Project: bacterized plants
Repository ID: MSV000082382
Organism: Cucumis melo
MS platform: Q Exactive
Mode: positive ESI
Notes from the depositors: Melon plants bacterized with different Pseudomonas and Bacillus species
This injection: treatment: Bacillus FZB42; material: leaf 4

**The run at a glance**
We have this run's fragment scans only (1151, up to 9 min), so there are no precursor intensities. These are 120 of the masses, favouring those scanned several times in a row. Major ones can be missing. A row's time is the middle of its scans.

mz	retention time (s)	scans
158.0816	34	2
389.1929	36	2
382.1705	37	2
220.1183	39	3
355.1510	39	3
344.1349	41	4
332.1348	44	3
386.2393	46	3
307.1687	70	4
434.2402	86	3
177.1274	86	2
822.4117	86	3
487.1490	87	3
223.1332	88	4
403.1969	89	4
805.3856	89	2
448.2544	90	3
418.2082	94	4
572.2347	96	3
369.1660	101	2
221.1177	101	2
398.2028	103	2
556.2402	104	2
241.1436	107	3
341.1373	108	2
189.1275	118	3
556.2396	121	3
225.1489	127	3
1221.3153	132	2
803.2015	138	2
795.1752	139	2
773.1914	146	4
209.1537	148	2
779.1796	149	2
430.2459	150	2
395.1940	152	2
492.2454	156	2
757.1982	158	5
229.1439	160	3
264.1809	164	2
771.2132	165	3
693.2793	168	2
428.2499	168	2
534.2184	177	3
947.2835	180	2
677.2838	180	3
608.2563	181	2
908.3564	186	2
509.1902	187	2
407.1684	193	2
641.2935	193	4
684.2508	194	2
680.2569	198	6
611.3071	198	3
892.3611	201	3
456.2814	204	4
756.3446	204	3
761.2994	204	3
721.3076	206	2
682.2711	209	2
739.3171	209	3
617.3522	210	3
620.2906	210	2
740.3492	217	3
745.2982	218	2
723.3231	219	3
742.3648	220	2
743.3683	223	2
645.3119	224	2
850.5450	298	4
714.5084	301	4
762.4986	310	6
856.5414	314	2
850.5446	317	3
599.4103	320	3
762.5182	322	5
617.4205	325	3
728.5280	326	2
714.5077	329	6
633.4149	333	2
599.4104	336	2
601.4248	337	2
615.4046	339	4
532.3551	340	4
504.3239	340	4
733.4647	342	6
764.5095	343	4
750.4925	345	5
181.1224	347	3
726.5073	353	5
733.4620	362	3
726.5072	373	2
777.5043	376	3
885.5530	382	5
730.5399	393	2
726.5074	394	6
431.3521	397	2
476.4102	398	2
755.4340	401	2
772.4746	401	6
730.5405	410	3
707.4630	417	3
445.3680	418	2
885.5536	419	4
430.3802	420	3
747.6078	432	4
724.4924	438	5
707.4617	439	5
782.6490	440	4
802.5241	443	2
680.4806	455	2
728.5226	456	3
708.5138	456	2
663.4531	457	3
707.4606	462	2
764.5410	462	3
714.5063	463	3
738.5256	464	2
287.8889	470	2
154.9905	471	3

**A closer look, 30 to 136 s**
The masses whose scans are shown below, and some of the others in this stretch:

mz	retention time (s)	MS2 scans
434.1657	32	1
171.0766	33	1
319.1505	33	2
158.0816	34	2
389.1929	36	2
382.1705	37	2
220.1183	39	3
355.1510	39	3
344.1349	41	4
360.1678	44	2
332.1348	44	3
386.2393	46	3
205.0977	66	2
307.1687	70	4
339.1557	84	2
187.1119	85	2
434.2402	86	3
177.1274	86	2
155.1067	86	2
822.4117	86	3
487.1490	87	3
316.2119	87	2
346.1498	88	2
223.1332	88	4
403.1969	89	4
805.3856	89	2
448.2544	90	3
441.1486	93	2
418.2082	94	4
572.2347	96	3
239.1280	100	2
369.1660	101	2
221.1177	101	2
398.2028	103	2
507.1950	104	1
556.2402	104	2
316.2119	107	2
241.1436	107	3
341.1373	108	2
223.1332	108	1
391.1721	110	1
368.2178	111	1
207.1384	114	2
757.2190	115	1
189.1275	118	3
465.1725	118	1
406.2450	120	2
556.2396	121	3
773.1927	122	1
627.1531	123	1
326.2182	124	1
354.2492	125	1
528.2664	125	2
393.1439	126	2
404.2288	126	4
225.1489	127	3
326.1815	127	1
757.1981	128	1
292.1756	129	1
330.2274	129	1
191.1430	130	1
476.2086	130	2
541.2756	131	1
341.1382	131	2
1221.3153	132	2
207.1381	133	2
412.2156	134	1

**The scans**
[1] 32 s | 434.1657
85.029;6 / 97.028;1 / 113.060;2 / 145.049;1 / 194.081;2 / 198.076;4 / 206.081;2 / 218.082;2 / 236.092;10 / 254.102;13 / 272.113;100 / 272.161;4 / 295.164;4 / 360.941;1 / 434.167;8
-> Tentative composition C18H28NO11+. Estimated probability 0.90.
Peaks: 85.029 = C4H5O2+; 198.076 = C9H12NO4+; 236.092 = C12H14NO4+; 254.102 = C12H16NO5+; 272.113 = C12H18NO6+; 434.167 = precursor

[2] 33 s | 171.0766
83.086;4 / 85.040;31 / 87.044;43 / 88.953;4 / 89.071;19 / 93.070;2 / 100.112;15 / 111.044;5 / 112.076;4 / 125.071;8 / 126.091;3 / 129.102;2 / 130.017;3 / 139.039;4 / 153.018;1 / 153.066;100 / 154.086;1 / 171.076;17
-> Composition C7H11N2O3+; not identified further. Estimated probability 0.99.
Peaks: 83.086 = C6H11+ (loss of CN2O3); 85.040 = C3H5N2O+ (loss of C4H6O2); 87.044 = C4H7O2+ (loss of C3H4N2O); 89.071 = C3H9N2O+ (loss of C4H2O2); 111.044 = C6H7O2+ (loss of CH4N2O); 112.076 = C6H10NO+ (loss of CHNO2); 125.071 = C6H9N2O+ (loss of CH2O2); 153.066 = C7H9N2O2+ (loss of H2O); 171.076 = precursor

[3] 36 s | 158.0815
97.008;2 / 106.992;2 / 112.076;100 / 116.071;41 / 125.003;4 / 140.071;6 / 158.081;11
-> [M+H]+ of C7H11NO3: N-acetylproline, CC(=O)N1CCCC1C(=O)O. Estimated probability 0.92. Class: Carboxylic acids and derivatives.
Candidates for C7H11NO3 [M+H]+, with the chance of each: 0.92 N-acetylproline, CC(=O)N1CCCC1C(=O)O; 0.08 none of these
Peaks: 112.076 = C6H10NO+ (loss of CH2O2); 116.071 = C5H10NO2+ (loss of C2H2O); 140.071 = C7H10NO2+ (loss of H2O); 158.081 = precursor

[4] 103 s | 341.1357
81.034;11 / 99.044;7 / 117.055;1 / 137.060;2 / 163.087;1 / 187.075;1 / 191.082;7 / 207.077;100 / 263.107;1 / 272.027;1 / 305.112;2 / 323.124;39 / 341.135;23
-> C15H21N2O7+; most likely C15H20N2O7 as [M+H]+. No structure assigned. Estimated probability 0.96.
Peaks: 81.034 = C5H5O+; 99.044 = C5H7O2+; 191.082 = C10H11N2O2+; 207.077 = C10H11N2O3+; 323.124 = C15H19N2O6+ (loss of H2O); 341.135 = precursor

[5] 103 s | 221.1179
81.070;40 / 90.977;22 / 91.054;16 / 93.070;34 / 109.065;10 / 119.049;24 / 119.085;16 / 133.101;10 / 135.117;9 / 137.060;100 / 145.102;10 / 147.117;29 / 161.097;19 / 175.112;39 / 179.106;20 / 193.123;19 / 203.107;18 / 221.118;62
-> Composition C13H17O3+; not identified further. Estimated probability 1.00.
Peaks: 81.070 = C6H9+; 91.054 = C7H7+; 93.070 = C7H9+; 109.065 = C7H9O+; 119.049 = C8H7O+; 119.085 = C9H11+; 133.101 = C10H13+ (loss of C3H4O3); 135.117 = C10H15+ (loss of C3H2O3); 137.060 = C8H9O2+ (loss of C5H8O); 145.102 = C11H13+ (loss of C2H4O3); 147.117 = C11H15+ (loss of C2H2O3); 161.097 = C11H13O+ (loss of C2H4O2); 175.112 = C12H15O+ (loss of CH2O2); 179.106 = C11H15O2+ (loss of C2H2O); 193.123 = C12H17O2+ (loss of CO); 203.107 = C13H15O2+ (loss of H2O); 221.118 = precursor

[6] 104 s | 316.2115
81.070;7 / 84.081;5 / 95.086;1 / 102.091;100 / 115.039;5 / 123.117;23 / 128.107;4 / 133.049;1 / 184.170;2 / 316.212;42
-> Composition C16H30NO5+; not identified further. Estimated probability 0.96.
Peaks: 81.070 = C6H9+; 84.081 = C5H10N+; 102.091 = C5H12NO+; 115.039 = C5H7O3+; 123.117 = C9H15+; 128.107 = C7H14NO+; 316.212 = precursor

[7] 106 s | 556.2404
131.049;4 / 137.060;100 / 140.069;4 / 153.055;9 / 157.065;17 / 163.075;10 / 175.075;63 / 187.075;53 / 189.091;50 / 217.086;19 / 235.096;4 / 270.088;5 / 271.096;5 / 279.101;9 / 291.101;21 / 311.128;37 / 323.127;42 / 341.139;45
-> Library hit: COc1cc(C(O)C2COC(c3ccc(OC4OC(CO)C(O)C(O)C4O)c(OC)c3)C2CO)ccc1O; C26H34O12; [M+NH4]+. A positional isomer or stereoisomer could give the same spectrum.
Peaks: 137.060 = C8H9O2+; 153.055 = C8H9O3+; 157.065 = C11H9O+; 163.075 = C10H11O2+; 175.075 = C11H11O2+; 187.075 = C12H11O2+; 189.091 = C12H13O2+; 217.086 = C13H13O3+; 271.096 = C16H15O4+; 279.101 = C18H15O3+; 291.101 = C19H15O3+

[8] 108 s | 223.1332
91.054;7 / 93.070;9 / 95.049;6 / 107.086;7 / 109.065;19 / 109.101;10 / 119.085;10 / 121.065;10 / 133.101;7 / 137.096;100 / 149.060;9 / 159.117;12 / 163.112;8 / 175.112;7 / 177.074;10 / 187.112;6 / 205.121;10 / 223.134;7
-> Composition C13H19O3+; not identified further. Estimated probability 1.00.
Peaks: 91.054 = C7H7+; 93.070 = C7H9+; 95.049 = C6H7O+; 107.086 = C8H11+; 109.065 = C7H9O+; 109.101 = C8H13+; 119.085 = C9H11+; 121.065 = C8H9O+; 133.101 = C10H13+ (loss of C3H6O3); 137.096 = C9H13O+ (loss of C4H6O2); 149.060 = C9H9O2+ (loss of C4H10O); 159.117 = C12H15+ (loss of CH2O2 + H2O); 163.112 = C11H15O+ (loss of C2H4O2); 175.112 = C12H15O+ (loss of CH4O2); 187.112 = C13H15O+ (loss of 2 H2O); 205.121 = C13H17O2+ (loss of H2O); 223.134 = precursor

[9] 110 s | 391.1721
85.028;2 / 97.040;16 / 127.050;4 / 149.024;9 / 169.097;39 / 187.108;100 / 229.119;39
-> Tentative composition C16H27N2O9+. Another ion of the same compound would help confirm this. Estimated probability 0.62.
Peaks: 97.040 = C4H5N2O+; 149.024 = C8H5O3+; 169.097 = C8H13N2O2+; 187.108 = C8H15N2O3+; 229.119 = C10H17N2O4+

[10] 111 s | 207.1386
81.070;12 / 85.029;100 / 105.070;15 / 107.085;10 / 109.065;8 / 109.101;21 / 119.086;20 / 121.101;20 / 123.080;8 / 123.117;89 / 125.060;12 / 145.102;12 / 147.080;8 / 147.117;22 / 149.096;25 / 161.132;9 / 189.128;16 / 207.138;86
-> Composition C13H19O2+; not identified further. Estimated probability 1.00.
Peaks: 81.070 = C6H9+; 85.029 = C4H5O2+; 105.070 = C8H9+; 107.085 = C8H11+; 109.065 = C7H9O+ (loss of C6H10O); 109.101 = C8H13+ (loss of C5H6O2); 119.086 = C9H11+ (loss of C4H8O2); 121.101 = C9H13+ (loss of C4H6O2); 123.080 = C8H11O+ (loss of C5H8O); 123.117 = C9H15+ (loss of C4H4O2); 125.060 = C7H9O2+ (loss of C6H10); 145.102 = C11H13+ (loss of C2H6O2); 147.080 = C10H11O+ (loss of C3H8O); 147.117 = C11H15+ (loss of C2H4O2); 149.096 = C10H13O+ (loss of C3H6O); 161.132 = C12H17+ (loss of CH2O2); 189.128 = C13H17O+ (loss of H2O); 207.138 = precursor

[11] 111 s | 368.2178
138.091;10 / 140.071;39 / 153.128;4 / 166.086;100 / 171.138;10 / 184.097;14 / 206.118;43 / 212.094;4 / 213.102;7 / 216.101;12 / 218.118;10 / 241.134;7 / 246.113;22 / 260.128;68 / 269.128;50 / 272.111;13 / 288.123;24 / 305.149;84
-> Formula candidates: C18H30N3O5+, score 0.26. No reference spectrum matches.

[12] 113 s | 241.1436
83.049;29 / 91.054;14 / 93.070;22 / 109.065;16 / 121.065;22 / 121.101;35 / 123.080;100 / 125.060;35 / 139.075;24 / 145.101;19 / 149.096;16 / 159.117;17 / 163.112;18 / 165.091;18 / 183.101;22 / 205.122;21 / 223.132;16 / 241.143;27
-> C13H21O4+; most likely C13H20O4 as [M+H]+. No structure assigned. Estimated probability 0.90.
Peaks: 83.049 = C5H7O+; 91.054 = C7H7+; 93.070 = C7H9+; 109.065 = C7H9O+; 121.065 = C8H9O+; 121.101 = C9H13+; 123.080 = C8H11O+; 125.060 = C7H9O2+; 139.075 = C8H11O2+; 145.101 = C11H13+; 149.096 = C10H13O+ (loss of C3H8O3); 159.117 = C12H15+; 163.112 = C11H15O+ (loss of C2H6O3); 165.091 = C10H13O2+ (loss of C3H8O2); 183.101 = C10H15O3+ (loss of C3H6O); 205.122 = C13H17O2+ (loss of 2 H2O); 223.132 = C13H19O3+ (loss of H2O); 241.143 = precursor

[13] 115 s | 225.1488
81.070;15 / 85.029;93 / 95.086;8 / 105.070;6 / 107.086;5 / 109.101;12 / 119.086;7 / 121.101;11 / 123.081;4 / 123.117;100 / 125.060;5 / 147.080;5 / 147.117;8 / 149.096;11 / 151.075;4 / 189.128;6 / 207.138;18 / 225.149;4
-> Composition C13H21O3+; not identified further. Estimated probability 1.00.
Peaks: 81.070 = C6H9+; 85.029 = C4H5O2+; 95.086 = C7H11+; 105.070 = C8H9+; 107.086 = C8H11+; 109.101 = C8H13+; 119.086 = C9H11+; 121.101 = C9H13+; 123.117 = C9H15+; 125.060 = C7H9O2+; 147.080 = C10H11O+; 147.117 = C11H15+ (loss of C2H6O3); 149.096 = C10H13O+ (loss of C3H8O2); 189.128 = C13H17O+ (loss of 2 H2O); 207.138 = C13H19O2+ (loss of H2O); 225.149 = precursor

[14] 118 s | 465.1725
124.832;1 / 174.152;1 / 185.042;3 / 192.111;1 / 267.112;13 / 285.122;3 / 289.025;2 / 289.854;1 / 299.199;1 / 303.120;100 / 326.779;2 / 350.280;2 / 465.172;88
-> Tentative composition C21H30NaO10+. A better scan would help confirm this. Estimated probability 0.72.
Peaks: 303.120 = C15H20NaO5+; 465.172 = precursor

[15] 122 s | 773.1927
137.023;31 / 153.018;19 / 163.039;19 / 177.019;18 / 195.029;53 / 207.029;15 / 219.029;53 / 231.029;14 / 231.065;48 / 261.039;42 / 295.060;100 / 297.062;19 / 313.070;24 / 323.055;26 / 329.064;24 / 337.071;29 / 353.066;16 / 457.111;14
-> C36H37O19+; most likely C36H36O19 as [M+H]+. No structure assigned. Estimated probability 0.80.
Peaks: 137.023 = C7H5O3+; 153.018 = C7H5O4+; 163.039 = C9H7O3+; 177.019 = C9H5O4+; 195.029 = C9H7O5+; 207.029 = C10H7O5+; 219.029 = C11H7O5+; 231.029 = C12H7O5+; 231.065 = C13H11O4+; 261.039 = C13H9O6+; 295.060 = C17H11O5+; 313.070 = C17H13O6+; 323.055 = C18H11O6+; 337.071 = C19H13O6+; 353.066 = C19H13O7+; 457.111 = C23H21O10+

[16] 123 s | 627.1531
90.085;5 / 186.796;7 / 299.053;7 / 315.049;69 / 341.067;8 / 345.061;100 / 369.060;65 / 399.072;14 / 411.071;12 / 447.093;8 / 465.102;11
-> C27H31O17+; most likely C27H30O17 as [M+H]+. No structure assigned. Estimated probability 0.90. Class: Flavonoids.
Peaks: 315.049 = C16H11O7+; 341.067 = C18H13O7+; 345.061 = C17H13O8+; 369.060 = C19H13O8+; 399.072 = C20H15O9+; 447.093 = C21H19O11+; 465.102 = C21H21O12+

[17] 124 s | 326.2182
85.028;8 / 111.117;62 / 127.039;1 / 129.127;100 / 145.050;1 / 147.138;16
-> C14H32NO7+; most likely C14H28O7 as [M+NH4]+. No structure assigned. Estimated probability 0.99. Class: Fatty Acyls.
Peaks: 85.028 = C4H5O2+; 111.117 = C8H15+; 129.127 = C8H17O+; 147.138 = C8H19O2+

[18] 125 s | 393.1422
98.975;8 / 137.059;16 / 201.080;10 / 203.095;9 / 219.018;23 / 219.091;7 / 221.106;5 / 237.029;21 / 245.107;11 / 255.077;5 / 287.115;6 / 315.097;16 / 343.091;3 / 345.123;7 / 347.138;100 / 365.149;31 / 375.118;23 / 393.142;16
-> Precursor loses CO to 365.149, CH2O2 to 347.138. Formula candidates: C20H22N2NaO5+, score 0.17. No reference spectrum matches.

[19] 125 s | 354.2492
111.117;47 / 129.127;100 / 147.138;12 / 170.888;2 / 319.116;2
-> Formula candidates: C16H36NO7+, score 0.71. The first would be C16H32O7 as [M+NH4]+. Under C16H36NO7+: fragment formulas: 147.138 C8H19O2+, 129.127 C8H17O+, 111.117 C8H15+. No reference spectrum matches.

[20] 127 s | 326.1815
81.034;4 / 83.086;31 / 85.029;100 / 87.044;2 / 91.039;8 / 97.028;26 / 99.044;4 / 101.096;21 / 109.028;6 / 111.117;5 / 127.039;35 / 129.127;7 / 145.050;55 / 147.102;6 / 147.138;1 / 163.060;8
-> C13H28NO8+; most likely C13H24O8 as [M+NH4]+. No structure assigned. Estimated probability 0.98.
Peaks: 83.086 = C6H11+; 85.029 = C4H5O2+; 91.039 = C3H7O3+; 97.028 = C5H5O2+; 99.044 = C5H7O2+; 101.096 = C6H13O+; 109.028 = C6H5O2+; 111.117 = C8H15+; 127.039 = C6H7O3+; 129.127 = C8H17O+; 145.050 = C6H9O4+; 147.102 = C7H15O3+; 163.060 = C6H11O5+

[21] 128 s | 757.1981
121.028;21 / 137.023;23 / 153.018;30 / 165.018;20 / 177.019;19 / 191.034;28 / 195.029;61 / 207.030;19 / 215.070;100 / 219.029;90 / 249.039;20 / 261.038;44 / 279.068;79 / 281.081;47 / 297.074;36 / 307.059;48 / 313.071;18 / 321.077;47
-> Tentative composition C36H37O18+. Estimated probability 0.59.
Peaks: 121.028 = C7H5O2+; 137.023 = C7H5O3+; 153.018 = C7H5O4+; 165.018 = C8H5O4+; 177.019 = C9H5O4+; 191.034 = C10H7O4+; 195.029 = C9H7O5+; 207.030 = C10H7O5+; 215.070 = C13H11O3+; 219.029 = C11H7O5+; 249.039 = C12H9O6+; 281.081 = C17H13O4+; 297.074 = C17H13O5+; 307.059 = C18H11O5+; 313.071 = C17H13O6+; 321.077 = C19H13O5+

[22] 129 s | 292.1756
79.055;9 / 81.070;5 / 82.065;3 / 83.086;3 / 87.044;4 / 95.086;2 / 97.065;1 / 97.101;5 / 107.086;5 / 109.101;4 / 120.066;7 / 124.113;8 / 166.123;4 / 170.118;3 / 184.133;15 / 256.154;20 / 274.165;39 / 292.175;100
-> Composition C13H26NO6+; not identified further. Estimated probability 0.99.
Peaks: 79.055 = C6H7+; 81.070 = C6H9+; 82.065 = C5H8N+; 83.086 = C6H11+; 87.044 = C4H7O2+; 95.086 = C7H11+; 97.101 = C7H13+; 107.086 = C8H11+; 109.101 = C8H13+; 120.066 = C4H10NO3+; 124.113 = C8H14N+; 166.123 = C10H16NO+; 170.118 = C9H16NO2+; 184.133 = C10H18NO2+; 256.154 = C13H22NO4+ (loss of 2 H2O); 274.165 = C13H24NO5+ (loss of H2O); 292.175 = precursor

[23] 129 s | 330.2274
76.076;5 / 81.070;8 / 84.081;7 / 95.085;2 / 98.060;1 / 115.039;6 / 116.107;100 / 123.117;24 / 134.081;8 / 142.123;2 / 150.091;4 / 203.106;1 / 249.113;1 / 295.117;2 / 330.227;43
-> C17H32NO5+; most likely C17H31NO5 as [M+H]+. No structure assigned. Estimated probability 0.96.
Candidates for C17H31NO5 [M+H]+, with the chance of each: 0.09 COCCN1C(C)(C)CC(OC(=O)CCCC(=O)O)CC1(C)C (in silico); 0.06 COCCN1C(C)(C)CC(OC(=O)CCC(=O)OC)CC1(C)C (in silico); 0.85 none of these
Peaks: 76.076 = C3H10NO+; 81.070 = C6H9+; 84.081 = C5H10N+; 115.039 = C5H7O3+; 116.107 = C6H14NO+; 123.117 = C9H15+; 134.081 = C5H12NO3+; 330.227 = precursor

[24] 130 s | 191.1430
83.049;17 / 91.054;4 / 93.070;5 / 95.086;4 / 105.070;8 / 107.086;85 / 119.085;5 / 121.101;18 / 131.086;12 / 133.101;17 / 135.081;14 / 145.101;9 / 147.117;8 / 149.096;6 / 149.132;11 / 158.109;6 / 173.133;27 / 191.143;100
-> Composition C13H19O+; not identified further. Estimated probability 1.00.
Peaks: 83.049 = C5H7O+; 91.054 = C7H7+; 93.070 = C7H9+ (loss of C6H10O); 95.086 = C7H11+ (loss of C6H8O); 105.070 = C8H9+ (loss of C5H10O); 107.086 = C8H11+ (loss of C5H8O); 119.085 = C9H11+ (loss of C4H8O); 121.101 = C9H13+ (loss of C4H6O); 131.086 = C10H11+ (loss of C3H8O); 133.101 = C10H13+ (loss of C3H6O); 135.081 = C9H11O+ (loss of C4H8); 145.101 = C11H13+ (loss of C2H6O); 147.117 = C11H15+ (loss of C2H4O); 149.096 = C10H13O+ (loss of C3H6); 149.132 = C11H17+ (loss of C2H2O); 173.133 = C13H17+ (loss of H2O); 191.143 = precursor

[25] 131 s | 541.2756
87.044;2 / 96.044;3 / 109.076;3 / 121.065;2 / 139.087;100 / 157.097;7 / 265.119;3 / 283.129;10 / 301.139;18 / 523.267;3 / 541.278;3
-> Formula candidates: C26H41N2O10+, score 0.60. The first would be C26H40N2O10 as [M+H]+. Under C26H41N2O10+: fragment formulas: 301.139 C13H21N2O6+, 283.129 C13H19N2O5+, 157.097 C7H13N2O2+, 139.087 C7H11N2O+. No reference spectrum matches.

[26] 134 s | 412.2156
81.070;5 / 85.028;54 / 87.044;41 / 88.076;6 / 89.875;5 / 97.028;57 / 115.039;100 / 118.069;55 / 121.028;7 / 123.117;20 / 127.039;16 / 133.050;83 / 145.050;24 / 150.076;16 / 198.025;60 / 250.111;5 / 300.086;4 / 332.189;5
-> Composition C17H34NO10+; not identified further. Estimated probability 1.00.
Peaks: 81.070 = C6H9+; 85.028 = C4H5O2+; 87.044 = C4H7O2+; 97.028 = C5H5O2+; 115.039 = C5H7O3+; 121.028 = C7H5O2+; 123.117 = C9H15+; 127.039 = C6H7O3+; 133.050 = C5H9O4+; 145.050 = C6H9O4+; 150.076 = C5H12NO4+; 198.025 = C4H8NO8+

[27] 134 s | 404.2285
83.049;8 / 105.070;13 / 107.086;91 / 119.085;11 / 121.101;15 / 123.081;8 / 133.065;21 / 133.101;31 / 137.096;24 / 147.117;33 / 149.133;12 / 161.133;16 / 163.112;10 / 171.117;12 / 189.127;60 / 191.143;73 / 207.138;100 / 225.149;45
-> C19H34NO8+; most likely C19H30O8 as [M+NH4]+. No structure assigned. Estimated probability 0.79.
Peaks: 83.049 = C5H7O+; 105.070 = C8H9+; 107.086 = C8H11+; 119.085 = C9H11+; 121.101 = C9H13+; 123.081 = C8H11O+; 133.065 = C9H9O+; 133.101 = C10H13+; 137.096 = C9H13O+; 147.117 = C11H15+; 149.133 = C11H17+; 161.133 = C12H17+; 163.112 = C11H15O+; 171.117 = C13H15+; 189.127 = C13H17O+; 191.143 = C13H19O+; 207.138 = C13H19O2+; 225.149 = C13H21O3+

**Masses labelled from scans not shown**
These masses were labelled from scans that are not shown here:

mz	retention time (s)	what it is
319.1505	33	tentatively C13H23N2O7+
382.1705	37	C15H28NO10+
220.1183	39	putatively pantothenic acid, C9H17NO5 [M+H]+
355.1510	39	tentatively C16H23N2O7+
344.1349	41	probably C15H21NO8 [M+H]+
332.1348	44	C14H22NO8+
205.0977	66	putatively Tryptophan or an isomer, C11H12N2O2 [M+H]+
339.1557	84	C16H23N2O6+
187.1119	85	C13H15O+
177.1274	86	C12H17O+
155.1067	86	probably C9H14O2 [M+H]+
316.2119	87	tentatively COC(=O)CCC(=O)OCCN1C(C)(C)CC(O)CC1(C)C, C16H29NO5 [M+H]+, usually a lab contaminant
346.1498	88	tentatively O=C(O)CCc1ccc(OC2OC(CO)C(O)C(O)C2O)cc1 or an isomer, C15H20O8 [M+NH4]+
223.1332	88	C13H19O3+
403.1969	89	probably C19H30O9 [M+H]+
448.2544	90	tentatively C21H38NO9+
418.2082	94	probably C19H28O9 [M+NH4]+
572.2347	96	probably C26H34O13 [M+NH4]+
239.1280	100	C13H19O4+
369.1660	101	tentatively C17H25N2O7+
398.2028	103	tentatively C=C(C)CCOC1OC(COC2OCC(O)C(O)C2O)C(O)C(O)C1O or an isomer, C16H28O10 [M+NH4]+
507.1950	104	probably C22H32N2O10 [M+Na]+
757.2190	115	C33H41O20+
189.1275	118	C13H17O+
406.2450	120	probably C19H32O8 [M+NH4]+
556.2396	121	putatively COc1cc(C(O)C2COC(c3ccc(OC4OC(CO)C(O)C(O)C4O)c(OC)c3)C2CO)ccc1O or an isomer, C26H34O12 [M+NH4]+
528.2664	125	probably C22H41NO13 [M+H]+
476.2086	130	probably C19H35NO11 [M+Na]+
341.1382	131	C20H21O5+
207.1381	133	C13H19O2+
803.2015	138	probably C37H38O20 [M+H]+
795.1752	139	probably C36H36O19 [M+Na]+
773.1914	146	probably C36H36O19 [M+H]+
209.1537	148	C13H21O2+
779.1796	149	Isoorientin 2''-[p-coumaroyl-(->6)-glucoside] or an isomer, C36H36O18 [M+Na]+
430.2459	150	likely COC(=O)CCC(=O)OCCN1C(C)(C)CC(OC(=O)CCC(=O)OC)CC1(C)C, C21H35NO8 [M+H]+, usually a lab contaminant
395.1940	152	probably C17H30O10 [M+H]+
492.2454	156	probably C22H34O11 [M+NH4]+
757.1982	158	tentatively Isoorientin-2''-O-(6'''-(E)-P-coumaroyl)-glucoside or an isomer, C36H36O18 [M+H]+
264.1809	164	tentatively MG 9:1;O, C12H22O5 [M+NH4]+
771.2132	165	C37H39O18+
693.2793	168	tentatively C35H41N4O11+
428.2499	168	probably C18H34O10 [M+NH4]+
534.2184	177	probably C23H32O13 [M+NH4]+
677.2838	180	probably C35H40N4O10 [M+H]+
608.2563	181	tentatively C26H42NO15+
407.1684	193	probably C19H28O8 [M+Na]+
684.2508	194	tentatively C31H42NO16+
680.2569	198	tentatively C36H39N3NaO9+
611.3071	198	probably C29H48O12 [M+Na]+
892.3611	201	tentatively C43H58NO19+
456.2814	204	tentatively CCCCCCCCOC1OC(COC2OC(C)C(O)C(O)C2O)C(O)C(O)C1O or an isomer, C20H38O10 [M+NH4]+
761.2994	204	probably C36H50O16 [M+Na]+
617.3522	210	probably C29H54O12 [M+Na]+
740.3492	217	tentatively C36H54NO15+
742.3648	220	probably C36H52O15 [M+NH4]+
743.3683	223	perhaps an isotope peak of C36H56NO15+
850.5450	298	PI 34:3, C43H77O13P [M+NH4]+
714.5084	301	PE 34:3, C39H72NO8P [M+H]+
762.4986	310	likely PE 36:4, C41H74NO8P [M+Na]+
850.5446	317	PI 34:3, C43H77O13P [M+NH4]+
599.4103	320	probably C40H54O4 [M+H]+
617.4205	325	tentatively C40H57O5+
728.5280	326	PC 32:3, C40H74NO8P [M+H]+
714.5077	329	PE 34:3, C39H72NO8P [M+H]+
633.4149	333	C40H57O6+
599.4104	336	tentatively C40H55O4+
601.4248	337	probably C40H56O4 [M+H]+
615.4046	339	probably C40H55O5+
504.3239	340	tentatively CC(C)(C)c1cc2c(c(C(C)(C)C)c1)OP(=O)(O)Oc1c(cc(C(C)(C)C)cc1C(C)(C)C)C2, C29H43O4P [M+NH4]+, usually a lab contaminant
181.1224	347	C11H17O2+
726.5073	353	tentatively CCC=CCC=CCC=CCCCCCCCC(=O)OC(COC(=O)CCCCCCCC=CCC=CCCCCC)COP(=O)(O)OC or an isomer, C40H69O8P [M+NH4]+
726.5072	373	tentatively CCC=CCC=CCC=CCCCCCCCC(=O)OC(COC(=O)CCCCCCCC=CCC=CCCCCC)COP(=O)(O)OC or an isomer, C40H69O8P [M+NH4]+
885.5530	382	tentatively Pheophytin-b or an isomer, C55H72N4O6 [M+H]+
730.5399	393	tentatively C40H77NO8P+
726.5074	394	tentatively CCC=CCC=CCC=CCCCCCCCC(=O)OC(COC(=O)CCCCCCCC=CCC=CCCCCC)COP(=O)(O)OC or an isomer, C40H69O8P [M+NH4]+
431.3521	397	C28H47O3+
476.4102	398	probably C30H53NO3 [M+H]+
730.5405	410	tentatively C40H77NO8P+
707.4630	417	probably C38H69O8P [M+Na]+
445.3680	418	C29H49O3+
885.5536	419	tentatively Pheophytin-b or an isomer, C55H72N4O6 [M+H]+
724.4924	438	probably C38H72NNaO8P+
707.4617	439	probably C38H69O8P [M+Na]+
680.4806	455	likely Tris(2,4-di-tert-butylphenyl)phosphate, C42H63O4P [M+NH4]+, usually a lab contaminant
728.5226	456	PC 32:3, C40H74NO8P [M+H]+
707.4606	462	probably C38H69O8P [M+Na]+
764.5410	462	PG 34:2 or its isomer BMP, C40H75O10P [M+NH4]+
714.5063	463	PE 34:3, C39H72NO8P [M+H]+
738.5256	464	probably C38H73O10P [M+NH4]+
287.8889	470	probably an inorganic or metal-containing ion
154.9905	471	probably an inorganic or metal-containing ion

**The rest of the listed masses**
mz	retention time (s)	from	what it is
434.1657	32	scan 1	tentatively C18H28NO11+
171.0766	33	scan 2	C7H11N2O3+
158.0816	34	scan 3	N-acetylproline, C7H11NO3 [M+H]+
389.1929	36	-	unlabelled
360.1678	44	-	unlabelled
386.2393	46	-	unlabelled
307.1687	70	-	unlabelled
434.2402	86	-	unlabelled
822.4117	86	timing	probably [2M+NH4]+ of the molecule that gives 403.1969 (C19H30O9)
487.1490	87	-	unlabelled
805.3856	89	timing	probably [2M+H]+ of the molecule that gives 403.1969 (C19H30O9)
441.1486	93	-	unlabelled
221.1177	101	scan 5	C13H17O3+
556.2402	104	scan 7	putatively COc1cc(C(O)C2COC(c3ccc(OC4OC(CO)C(O)C(O)C4O)c(OC)c3)C2CO)ccc1O or an isomer, C26H34O12 [M+NH4]+
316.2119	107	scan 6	C16H30NO5+
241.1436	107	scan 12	probably C13H20O4 [M+H]+
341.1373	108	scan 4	probably C15H20N2O7 [M+H]+
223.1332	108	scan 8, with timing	probably [M+H-H2O]+ of the molecule that gives 241.1436 (C13H20O4)
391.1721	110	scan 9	tentatively C16H27N2O9+
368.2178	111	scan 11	unlabelled
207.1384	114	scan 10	C13H19O2+
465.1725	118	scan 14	tentatively C21H30NaO10+
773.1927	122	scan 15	probably C36H36O19 [M+H]+
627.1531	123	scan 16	probably C27H30O17 [M+H]+
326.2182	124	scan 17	probably C14H28O7 [M+NH4]+
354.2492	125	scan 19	unlabelled
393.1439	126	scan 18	unlabelled
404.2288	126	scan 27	probably C19H30O8 [M+NH4]+
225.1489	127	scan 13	C13H21O3+
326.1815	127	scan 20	probably C13H24O8 [M+NH4]+
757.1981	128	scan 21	tentatively C36H37O18+
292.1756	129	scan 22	C13H26NO6+
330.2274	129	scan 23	probably C17H31NO5 [M+H]+
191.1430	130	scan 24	C13H19O+
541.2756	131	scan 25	unlabelled
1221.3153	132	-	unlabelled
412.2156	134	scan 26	C17H34NO10+
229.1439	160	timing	probably [M+H-H2O]+ of the molecule that gives 264.1809 (tentatively MG 9:1;O)
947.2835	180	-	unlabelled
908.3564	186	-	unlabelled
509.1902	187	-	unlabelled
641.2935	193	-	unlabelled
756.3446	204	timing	probably [M+NH4]+ of the molecule that gives 761.2994 (C36H50O16)
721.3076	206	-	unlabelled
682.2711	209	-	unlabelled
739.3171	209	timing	probably [M+H]+ of the molecule that gives 761.2994 (C36H50O16)
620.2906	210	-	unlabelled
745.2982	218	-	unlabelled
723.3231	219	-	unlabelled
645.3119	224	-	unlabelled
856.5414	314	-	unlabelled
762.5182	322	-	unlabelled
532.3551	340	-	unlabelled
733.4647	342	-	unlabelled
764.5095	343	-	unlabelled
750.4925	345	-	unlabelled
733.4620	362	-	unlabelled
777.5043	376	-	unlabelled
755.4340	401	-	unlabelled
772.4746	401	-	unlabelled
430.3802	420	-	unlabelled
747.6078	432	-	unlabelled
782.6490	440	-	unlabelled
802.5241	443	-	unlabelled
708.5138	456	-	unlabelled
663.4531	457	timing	probably [M+H]+ of the molecule that gives 680.4806 (likely Tris(2,4-di-tert-butylphenyl)phosphate), usually a lab contaminant

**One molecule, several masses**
- At 89 s, 3 masses probably come from one molecule, C19H30O9: 403.1969 [M+H]+, 805.3856 [2M+H]+ and 822.4117 [2M+NH4]+.
- At 107 s, 2 masses probably come from one molecule, C13H20O4: 241.1436 [M+H]+ and 223.1332 [M+H-H2O]+.
- At 164 s, 2 masses probably come from one molecule, tentatively MG 9:1;O (C12H22O5): 264.1809 [M+NH4]+ and 229.1439 [M+H-H2O]+.
- At 204 s, 3 masses probably come from one molecule, C36H50O16: 761.2994 [M+Na]+, 739.3171 [M+H]+ and 756.3446 [M+NH4]+.
- At 455 s, 2 masses probably come from one molecule, likely Tris(2,4-di-tert-butylphenyl)phosphate (C42H63O4P), usually a lab contaminant: 680.4806 [M+NH4]+ and 663.4531 [M+H]+.